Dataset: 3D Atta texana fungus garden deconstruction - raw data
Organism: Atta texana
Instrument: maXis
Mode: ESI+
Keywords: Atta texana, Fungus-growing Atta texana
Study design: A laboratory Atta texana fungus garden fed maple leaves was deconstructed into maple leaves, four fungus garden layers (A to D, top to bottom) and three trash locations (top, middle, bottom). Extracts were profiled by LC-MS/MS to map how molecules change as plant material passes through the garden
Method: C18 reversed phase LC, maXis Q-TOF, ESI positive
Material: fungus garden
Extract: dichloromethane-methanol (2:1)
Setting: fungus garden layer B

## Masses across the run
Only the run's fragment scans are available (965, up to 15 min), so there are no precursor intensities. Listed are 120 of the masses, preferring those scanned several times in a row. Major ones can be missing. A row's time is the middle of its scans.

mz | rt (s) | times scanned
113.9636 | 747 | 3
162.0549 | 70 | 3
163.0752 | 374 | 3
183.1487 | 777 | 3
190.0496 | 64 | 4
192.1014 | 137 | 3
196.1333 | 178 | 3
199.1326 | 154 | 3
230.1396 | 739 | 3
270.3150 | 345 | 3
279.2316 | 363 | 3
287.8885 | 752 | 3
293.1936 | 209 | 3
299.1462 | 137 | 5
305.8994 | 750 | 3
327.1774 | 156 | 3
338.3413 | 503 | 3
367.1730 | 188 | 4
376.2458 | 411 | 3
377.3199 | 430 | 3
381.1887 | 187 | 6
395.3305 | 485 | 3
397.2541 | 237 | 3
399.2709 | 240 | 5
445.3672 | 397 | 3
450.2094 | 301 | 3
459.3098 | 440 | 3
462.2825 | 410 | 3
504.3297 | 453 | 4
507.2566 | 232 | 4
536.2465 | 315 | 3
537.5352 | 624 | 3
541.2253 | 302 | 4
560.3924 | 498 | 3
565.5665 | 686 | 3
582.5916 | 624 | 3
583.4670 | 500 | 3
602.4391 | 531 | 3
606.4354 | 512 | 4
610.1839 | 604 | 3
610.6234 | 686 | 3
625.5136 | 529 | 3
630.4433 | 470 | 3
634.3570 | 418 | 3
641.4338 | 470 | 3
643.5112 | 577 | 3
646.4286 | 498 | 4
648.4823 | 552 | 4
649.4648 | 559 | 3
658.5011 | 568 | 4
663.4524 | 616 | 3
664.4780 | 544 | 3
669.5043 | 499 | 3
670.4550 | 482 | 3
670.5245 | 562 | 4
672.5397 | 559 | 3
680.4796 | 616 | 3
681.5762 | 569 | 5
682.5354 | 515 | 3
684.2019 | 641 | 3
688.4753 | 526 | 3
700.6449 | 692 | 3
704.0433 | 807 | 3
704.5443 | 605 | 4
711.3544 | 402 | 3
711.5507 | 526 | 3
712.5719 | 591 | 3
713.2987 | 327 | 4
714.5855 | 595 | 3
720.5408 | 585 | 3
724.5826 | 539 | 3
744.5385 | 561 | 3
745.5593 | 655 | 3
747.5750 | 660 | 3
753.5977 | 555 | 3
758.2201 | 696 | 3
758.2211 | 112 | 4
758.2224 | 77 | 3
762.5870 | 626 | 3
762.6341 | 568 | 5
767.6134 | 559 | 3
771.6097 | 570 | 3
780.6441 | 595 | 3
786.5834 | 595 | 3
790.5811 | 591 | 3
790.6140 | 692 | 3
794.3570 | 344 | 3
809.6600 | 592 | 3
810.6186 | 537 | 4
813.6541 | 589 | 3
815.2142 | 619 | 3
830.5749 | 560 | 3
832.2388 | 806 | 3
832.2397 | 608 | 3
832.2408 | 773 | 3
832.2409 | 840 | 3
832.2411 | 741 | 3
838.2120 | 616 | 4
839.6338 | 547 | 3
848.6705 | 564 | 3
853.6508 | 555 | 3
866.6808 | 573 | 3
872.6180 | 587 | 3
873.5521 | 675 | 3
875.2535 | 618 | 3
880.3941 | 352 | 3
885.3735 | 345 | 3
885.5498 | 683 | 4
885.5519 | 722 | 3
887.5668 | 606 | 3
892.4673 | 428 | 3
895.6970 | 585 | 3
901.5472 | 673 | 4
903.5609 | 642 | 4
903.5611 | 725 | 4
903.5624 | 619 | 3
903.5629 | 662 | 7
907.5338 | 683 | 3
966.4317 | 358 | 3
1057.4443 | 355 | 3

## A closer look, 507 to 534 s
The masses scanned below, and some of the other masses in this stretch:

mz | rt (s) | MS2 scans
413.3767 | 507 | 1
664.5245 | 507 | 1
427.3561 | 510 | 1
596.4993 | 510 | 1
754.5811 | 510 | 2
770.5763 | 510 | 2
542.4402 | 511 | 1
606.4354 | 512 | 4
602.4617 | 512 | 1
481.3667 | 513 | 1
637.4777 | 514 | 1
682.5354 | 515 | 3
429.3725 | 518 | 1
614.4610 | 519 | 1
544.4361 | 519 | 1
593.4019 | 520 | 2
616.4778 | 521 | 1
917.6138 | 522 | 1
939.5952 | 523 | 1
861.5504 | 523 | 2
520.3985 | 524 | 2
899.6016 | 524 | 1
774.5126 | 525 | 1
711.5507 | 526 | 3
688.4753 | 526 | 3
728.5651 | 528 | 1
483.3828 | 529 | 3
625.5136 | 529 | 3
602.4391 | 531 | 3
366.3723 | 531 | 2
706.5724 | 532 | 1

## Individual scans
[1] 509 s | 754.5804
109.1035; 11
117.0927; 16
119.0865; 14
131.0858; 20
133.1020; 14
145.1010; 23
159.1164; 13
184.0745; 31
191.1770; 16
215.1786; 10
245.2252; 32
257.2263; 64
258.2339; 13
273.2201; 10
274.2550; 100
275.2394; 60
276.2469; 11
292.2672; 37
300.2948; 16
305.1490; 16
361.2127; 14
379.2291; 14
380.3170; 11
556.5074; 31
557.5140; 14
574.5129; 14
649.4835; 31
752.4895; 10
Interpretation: By mass alone: 159.1164 C12H15+, 145.1010 C11H13+, 131.0858 C10H11+.

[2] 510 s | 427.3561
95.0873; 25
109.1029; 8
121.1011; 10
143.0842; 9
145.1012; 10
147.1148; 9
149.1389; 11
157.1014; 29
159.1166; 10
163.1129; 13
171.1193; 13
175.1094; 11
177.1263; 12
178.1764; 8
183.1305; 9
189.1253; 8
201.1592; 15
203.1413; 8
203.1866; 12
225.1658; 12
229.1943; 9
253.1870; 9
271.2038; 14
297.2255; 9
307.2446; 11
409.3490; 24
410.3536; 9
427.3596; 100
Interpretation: By mass alone: 159.1166 C12H15+, 157.1014 C12H13+, 149.1389 C5H17N4O+, 145.1012 C11H13+, 121.1011 C9H13+.

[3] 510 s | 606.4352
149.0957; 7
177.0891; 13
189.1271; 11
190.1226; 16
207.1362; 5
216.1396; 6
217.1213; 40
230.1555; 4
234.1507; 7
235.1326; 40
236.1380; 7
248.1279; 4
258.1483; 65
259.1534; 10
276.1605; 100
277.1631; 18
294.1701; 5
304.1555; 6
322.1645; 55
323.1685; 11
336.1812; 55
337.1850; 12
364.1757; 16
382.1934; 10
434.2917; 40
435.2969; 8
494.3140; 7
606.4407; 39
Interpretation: Ion formula probably C35H60NO7+. This scan alone may not settle the call. Estimated probability 0.74.
Annotated peaks: m/z 606.4407 precursor; m/z 434.2917 C25H40NO5+; m/z 364.1757 C19H26NO6+; m/z 336.1812 C18H26NO5+; m/z 322.1645 C17H24NO5+; m/z 304.1555 C17H22NO4+; m/z 294.1701 C16H24NO4+; m/z 276.1605 C16H22NO3+; m/z 258.1483 C16H20NO2+; m/z 248.1279 C14H18NO3+; m/z 235.1326 C14H19O3+; m/z 217.1213 C14H17O2+; m/z 190.1226 C12H16NO+; m/z 189.1271 C13H17O+; m/z 149.0957 C10H13O+

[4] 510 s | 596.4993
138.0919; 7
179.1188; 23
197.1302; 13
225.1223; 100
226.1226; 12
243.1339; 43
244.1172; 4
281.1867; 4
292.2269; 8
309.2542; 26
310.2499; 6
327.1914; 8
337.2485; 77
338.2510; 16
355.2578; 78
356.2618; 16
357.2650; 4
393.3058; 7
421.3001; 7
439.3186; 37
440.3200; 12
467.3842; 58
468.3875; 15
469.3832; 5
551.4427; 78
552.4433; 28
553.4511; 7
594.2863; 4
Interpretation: Tentative formulas, best first: C34H66N3O5+, score 0.09. Neutral losses: C2H7N to 551.4427. By mass alone: 138.0919 C8H12NO+.

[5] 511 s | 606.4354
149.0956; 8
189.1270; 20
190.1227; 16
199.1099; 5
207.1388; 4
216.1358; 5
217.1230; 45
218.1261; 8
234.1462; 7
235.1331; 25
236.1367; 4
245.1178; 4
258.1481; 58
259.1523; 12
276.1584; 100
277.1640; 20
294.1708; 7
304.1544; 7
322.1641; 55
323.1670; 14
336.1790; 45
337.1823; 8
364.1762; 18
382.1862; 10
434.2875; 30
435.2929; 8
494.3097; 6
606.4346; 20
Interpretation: Ion formula probably C35H60NO7+. This scan alone may not settle the call. Estimated probability 0.78.
Annotated peaks: m/z 606.4346 precursor; m/z 494.3097 C27H44NO7+; m/z 434.2875 C25H40NO5+; m/z 382.1862 C19H28NO7+; m/z 364.1762 C19H26NO6+; m/z 336.1790 C18H26NO5+; m/z 322.1641 C17H24NO5+; m/z 304.1544 C17H22NO4+; m/z 294.1708 C16H24NO4+; m/z 276.1584 C16H22NO3+; m/z 258.1481 C16H20NO2+; m/z 235.1331 C14H19O3+; m/z 217.1230 C14H17O2+; m/z 190.1227 C12H16NO+; m/z 189.1270 C13H17O+; m/z 149.0956 C10H13O+

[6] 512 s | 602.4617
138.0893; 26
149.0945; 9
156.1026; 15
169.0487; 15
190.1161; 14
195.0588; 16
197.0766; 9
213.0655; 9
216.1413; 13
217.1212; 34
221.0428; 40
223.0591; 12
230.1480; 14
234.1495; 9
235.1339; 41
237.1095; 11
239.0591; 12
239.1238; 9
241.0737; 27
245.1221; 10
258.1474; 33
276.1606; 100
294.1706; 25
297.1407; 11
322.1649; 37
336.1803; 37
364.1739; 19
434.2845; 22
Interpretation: Unassigned.

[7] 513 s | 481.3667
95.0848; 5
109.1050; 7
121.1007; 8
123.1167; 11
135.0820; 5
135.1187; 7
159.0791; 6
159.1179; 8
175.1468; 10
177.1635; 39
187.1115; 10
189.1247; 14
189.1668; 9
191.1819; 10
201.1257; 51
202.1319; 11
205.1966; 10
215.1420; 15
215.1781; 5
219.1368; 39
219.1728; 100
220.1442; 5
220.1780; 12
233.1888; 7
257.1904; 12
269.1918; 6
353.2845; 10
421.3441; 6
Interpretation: Ion formula probably C32H49O3+. This scan alone may not settle the call.

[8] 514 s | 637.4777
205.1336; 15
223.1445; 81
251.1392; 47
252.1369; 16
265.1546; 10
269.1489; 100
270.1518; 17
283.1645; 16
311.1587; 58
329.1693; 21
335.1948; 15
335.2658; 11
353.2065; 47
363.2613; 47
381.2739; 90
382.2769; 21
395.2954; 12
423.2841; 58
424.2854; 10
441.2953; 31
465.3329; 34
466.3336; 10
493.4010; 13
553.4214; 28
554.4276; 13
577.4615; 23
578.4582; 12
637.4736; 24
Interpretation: Ion formula C39H66NaO5+; adduct and structure open. Another ion of the same compound would help confirm this.

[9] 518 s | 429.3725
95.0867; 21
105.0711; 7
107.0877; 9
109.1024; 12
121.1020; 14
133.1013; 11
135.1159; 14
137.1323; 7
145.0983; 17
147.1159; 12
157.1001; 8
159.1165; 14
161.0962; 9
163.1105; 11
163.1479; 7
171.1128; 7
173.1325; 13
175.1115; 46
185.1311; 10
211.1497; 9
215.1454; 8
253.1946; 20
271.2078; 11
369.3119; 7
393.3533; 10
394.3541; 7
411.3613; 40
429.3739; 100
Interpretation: Ion formula C29H49O2+; adduct and structure open.

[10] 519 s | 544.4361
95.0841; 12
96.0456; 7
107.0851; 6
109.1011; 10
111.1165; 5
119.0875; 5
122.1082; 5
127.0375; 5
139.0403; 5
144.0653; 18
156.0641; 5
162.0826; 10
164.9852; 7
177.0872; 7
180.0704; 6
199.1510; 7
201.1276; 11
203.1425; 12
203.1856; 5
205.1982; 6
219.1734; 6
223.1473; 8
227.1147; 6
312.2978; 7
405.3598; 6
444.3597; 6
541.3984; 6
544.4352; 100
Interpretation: Ion formula probably C34H58NO4+. This scan alone may not settle the call.

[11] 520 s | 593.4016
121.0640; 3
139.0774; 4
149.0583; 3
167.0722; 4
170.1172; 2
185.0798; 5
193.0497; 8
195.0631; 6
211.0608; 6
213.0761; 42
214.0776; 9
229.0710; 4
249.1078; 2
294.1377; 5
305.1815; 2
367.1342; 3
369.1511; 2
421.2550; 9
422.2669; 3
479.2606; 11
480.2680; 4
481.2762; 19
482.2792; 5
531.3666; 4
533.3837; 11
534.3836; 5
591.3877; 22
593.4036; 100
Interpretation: Tentatively tris(2-ethylhexyl) 2-acetyloxypropane-1,2,3-tricarboxylate, CCCCC(CC)COC(=O)CC(CC(=O)OCC(CC)CCCC)(OC(C)=O)C(=O)OCC(CC)CCCC (C32H58O8, [M+Na]+). Estimated probability 0.55. Likely class: Carboxylic acids and derivatives.
Annotated peaks: m/z 593.4036 precursor; m/z 533.3837 C32H53O6+; m/z 481.2762 C24H42NaO8+; m/z 479.2606 C24H40NaO8+; m/z 421.2550 C22H38NaO6+; m/z 369.1511 C16H26NaO8+; m/z 367.1342 C16H24NaO8+; m/z 229.0710 C10H13O6+; m/z 213.0761 C10H13O5+; m/z 211.0608 C10H11O5+; m/z 195.0631 C8H12NaO4+; m/z 193.0497 C10H9O4+; m/z 185.0798 C9H13O4+; m/z 121.0640 C8H9O+
Candidates for C32H58O8 [M+Na]+, with the chance of each: tris(2-ethylhexyl) 2-acetyloxypropane-1,2,3-tricarboxylate, CCCCC(CC)COC(=O)CC(CC(=O)OCC(CC)CCCC)(OC(C)=O)C(=O)OCC(CC)CCCC: 0.55; CC(=O)OC(CC(=O)OCCCCCC(C)C)(CC(=O)OCCCCCC(C)C)C(=O)OCCCCCC(C)C: 0.06; something else: 0.39

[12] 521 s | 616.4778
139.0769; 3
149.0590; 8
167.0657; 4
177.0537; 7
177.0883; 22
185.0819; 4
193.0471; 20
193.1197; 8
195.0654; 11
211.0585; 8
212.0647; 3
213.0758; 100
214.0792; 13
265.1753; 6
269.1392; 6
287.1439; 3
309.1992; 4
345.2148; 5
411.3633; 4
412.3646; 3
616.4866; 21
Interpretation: Likely siloxane background ion. This scan alone may not settle the call. Estimated probability 0.93.

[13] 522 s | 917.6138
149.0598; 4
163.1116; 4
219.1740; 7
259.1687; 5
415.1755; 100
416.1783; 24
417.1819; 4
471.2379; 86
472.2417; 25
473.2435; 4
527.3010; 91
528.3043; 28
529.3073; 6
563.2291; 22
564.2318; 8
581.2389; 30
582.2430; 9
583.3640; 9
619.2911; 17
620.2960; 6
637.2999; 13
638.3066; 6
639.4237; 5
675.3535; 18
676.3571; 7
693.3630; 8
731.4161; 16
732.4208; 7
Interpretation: Tentatively CC(C)(C)c1cc(CCC(=O)OCC(CO)(COC(=O)CCc2cc(C(C)(C)C)c(O)c(C(C)(C)C)c2)COC(=O)CCc2cc(C(C)(C)C)c(O)c(C(C)(C)C)c2)cc(C(C)(C)C)c1O (C56H84O10, [M+H]+). This scan alone may not settle the call. Estimated probability 0.60.
Annotated peaks: m/z 731.4161 C44H59O9+; m/z 693.3630 C40H53O10+; m/z 675.3535 C40H51O9+; m/z 639.4237 C39H59O7+; m/z 637.2999 C36H45O10+; m/z 619.2911 C36H43O9+; m/z 583.3640 C35H51O7+; m/z 581.2389 C32H37O10+; m/z 563.2291 C32H35O9+; m/z 527.3010 C31H43O7+; m/z 471.2379 C27H35O7+; m/z 415.1755 C23H27O7+; m/z 259.1687 C17H23O2+; m/z 219.1740 C15H23O+; m/z 163.1116 C11H15O+; m/z 149.0598 C9H9O2+
Candidates for C56H84O10 [M+H]+, with the chance of each: CC(C)(C)c1cc(CCC(=O)OCC(CO)(COC(=O)CCc2cc(C(C)(C)C)c(O)c(C(C)(C)C)c2)COC(=O)CCc2cc(C(C)(C)C)c(O)c(C(C)(C)C)c2)cc(C(C)(C)C)c1O: 0.60; something else: 0.40

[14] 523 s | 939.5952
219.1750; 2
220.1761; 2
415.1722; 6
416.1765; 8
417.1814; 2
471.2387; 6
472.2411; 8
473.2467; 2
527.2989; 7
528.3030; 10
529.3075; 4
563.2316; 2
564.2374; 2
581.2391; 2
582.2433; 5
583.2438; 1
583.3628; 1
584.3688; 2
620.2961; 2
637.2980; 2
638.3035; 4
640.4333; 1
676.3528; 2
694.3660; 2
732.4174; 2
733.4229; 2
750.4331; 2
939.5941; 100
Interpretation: Elutes with scan 13, and the two masses fit one molecule, C56H84O10, as [M+H]+ there and [M+Na]+ here. That would make the ion C56H84NaO10+.
Annotated peaks: m/z 939.5941 precursor; m/z 732.4174 C42H61NaO9+•; m/z 694.3660 C38H55NaO10+•; m/z 638.3035 C34H47NaO10+•; m/z 581.2391 C32H37O10+; m/z 564.2374 C32H36O9+•; m/z 528.3030 C29H45NaO7+•; m/z 471.2387 C27H35O7+; m/z 415.1722 C21H28NaO7+; m/z 219.1750 C15H23O+
Candidates for C56H84O10 [M+Na]+, with the chance of each: CC(C)(C)c1cc(CCC(=O)OCC(CO)(COC(=O)CCc2cc(C(C)(C)C)c(O)c(C(C)(C)C)c2)COC(=O)CCc2cc(C(C)(C)C)c(O)c(C(C)(C)C)c2)cc(C(C)(C)C)c1O: 0.38; something else: 0.62

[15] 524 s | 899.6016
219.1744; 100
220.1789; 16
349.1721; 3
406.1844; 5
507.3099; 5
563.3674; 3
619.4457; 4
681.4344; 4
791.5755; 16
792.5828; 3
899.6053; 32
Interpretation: Ion formula probably C56H83O9+. Another ion of the same compound would help confirm this. Estimated probability 0.63.
Annotated peaks: m/z 899.6053 precursor; m/z 507.3099 C32H43O5+; m/z 219.1744 C15H23O+

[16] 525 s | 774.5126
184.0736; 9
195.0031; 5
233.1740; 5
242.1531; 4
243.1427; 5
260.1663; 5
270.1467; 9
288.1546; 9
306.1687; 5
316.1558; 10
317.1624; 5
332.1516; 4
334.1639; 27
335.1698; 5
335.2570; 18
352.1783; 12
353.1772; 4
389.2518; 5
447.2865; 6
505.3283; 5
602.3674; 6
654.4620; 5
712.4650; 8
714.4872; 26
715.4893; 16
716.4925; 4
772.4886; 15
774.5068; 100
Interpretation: Not annotated.

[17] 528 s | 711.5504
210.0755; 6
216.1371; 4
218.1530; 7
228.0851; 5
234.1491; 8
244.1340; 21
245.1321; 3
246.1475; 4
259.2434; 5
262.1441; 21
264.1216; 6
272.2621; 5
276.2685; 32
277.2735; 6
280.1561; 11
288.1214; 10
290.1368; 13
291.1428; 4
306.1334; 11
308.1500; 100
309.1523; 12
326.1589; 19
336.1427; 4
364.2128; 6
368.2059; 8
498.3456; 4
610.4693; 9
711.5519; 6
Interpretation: Tentative formulas, best first: C40H75N2O8+, score 0.34.

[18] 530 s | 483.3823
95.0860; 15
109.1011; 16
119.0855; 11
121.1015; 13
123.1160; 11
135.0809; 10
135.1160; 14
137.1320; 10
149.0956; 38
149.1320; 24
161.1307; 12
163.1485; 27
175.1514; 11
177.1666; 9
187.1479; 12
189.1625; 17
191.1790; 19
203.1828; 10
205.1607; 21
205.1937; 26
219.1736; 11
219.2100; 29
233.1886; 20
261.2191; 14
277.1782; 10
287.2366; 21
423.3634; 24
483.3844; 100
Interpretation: C32H51O3+; most likely C32H50O3 as [M+H]+. No structure assigned. Estimated probability 0.93. Likely class: Prenol lipids. This scan alone may not settle the call.
Annotated peaks: m/z 483.3844 precursor; m/z 423.3634 C30H47O+; m/z 287.2366 C20H31O+; m/z 277.1782 C17H25O3+; m/z 233.1886 C16H25O+; m/z 219.2100 C16H27+; m/z 219.1736 C15H23O+; m/z 191.1790 C14H23+; m/z 187.1479 C14H19+; m/z 163.1485 C12H19+; m/z 149.1320 C11H17+; m/z 149.0956 C10H13O+; m/z 137.1320 C10H17+; m/z 135.1160 C10H15+; m/z 135.0809 C9H11O+; m/z 123.1160 C9H15+; m/z 121.1015 C9H13+; m/z 119.0855 C9H11+; m/z 109.1011 C8H13+; m/z 95.0860 C7H11+
Candidates for C32H50O3 [M+H]+, with the chance of each: CC(=O)OC1CCC2(C)C(CCC3(C)C2C(=O)C=C2C4C(C)C(C)CCC4(C)CCC23C)C1(C)C: 0.15; CC(=O)OC1CCC2(C)C(CCC3(C)C2C(=O)C=C2C4CC(C)(C)CCC4(C)CCC23C)C1(C)C: 0.08; CC(=O)OC1CCC2(C)C3=CC(=O)C4C5CC(C)(C)CCC5(C)CCC4(C)C3(C)CCC2C1(C)C: 0.04; CC(=O)OC1CCC2(C)C(CCC3(C)C2C(=O)C=C2C4C(C(C)C)CCC4(C)CCC23C)C1(C)C: 0.04; something else: 0.69

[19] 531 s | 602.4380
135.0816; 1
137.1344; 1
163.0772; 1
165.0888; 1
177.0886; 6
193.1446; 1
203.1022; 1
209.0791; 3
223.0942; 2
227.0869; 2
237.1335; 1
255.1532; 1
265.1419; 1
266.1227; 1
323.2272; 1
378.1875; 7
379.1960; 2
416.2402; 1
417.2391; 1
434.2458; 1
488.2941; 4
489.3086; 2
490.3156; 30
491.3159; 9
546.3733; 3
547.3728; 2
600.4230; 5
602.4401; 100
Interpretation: Ion formula probably C34H61NNaO6+. Estimated probability 0.83. Likely class: Benzene and substituted derivatives.
Annotated peaks: m/z 602.4401 precursor; m/z 546.3733 C30H53NNaO6+; m/z 490.3156 C26H45NNaO6+; m/z 416.2402 C22H35NNaO5+; m/z 378.1875 C18H29NNaO6+; m/z 223.0942 C10H16NaO4+; m/z 209.0791 C9H14NaO4+; m/z 177.0886 C9H14NaO2+; m/z 165.0888 C8H14NaO2+

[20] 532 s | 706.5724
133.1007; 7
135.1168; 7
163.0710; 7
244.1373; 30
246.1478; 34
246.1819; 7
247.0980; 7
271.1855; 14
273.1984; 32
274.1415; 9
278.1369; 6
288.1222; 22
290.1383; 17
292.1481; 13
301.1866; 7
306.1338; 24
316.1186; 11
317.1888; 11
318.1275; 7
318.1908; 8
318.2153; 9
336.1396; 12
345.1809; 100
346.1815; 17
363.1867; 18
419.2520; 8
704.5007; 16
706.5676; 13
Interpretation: C39H81NO7P+; most likely C39H80NO7P as [M+H]+. No structure assigned. Estimated probability 0.78. Likely class: Glycerophospholipids. This scan alone may not settle the call.
Annotated peaks: m/z 706.5676 precursor; m/z 345.1809 C17H30O5P+; m/z 274.1415 C9H25NO6P+; m/z 246.1478 C15H20NO2+; m/z 135.1168 C10H15+; m/z 133.1007 C10H13+

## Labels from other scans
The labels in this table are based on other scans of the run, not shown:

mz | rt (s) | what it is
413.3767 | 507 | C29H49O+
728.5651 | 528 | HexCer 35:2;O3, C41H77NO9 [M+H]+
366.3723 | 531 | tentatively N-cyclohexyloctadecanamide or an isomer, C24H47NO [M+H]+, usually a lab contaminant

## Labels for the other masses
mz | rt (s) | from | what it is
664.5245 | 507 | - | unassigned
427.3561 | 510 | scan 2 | unassigned
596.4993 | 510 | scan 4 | unassigned
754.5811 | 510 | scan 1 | unassigned
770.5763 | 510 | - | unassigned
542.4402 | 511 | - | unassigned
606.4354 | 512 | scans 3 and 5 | tentatively C35H60NO7+
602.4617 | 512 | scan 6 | unassigned
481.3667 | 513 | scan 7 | tentatively C32H49O3+
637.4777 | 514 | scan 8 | probably C39H66NaO5+
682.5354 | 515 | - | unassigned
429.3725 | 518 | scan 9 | probably C29H49O2+
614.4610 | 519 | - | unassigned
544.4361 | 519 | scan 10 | tentatively C34H58NO4+
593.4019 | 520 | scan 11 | tentatively tris(2-ethylhexyl) 2-acetyloxypropane-1,2,3-tricarboxylate, C32H58O8 [M+Na]+, usually a lab contaminant
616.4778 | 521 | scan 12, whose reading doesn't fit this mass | unassigned
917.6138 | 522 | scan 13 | tentatively CC(C)(C)c1cc(CCC(=O)OCC(CO)(COC(=O)CCc2cc(C(C)(C)C)c(O)c(C(C)(C)C)c2)COC(=O)CCc2cc(C(C)(C)C)c(O)c(C(C)(C)C)c2)cc(C(C)(C)C)c1O, C56H84O10 [M+H]+, usually a lab contaminant
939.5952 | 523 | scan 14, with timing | probably [M+Na]+ of the molecule that gives 917.6138 (C56H84O10), usually a lab contaminant
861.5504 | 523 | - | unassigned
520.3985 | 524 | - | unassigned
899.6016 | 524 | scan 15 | tentatively C56H83O9+
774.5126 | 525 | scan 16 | unassigned
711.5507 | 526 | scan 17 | unassigned
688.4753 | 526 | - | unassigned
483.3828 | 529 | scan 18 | probably C32H50O3 [M+H]+
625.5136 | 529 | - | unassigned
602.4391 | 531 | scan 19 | tentatively C34H61NNaO6+
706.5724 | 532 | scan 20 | probably C39H80NO7P [M+H]+

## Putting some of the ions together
- At 522 s, 2 masses probably come from one molecule, tentatively CC(C)(C)c1cc(CCC(=O)OCC(CO)(COC(=O)CCc2cc(C(C)(C)C)c(O)c(C(C)(C)C)c2)COC(=O)CCc2cc(C(C)(C)C)c(O)c(C(C)(C)C)c2)cc(C(C)(C)C)c1O (C56H84O10), usually a lab contaminant: 917.6138 [M+H]+ and 939.5952 [M+Na]+.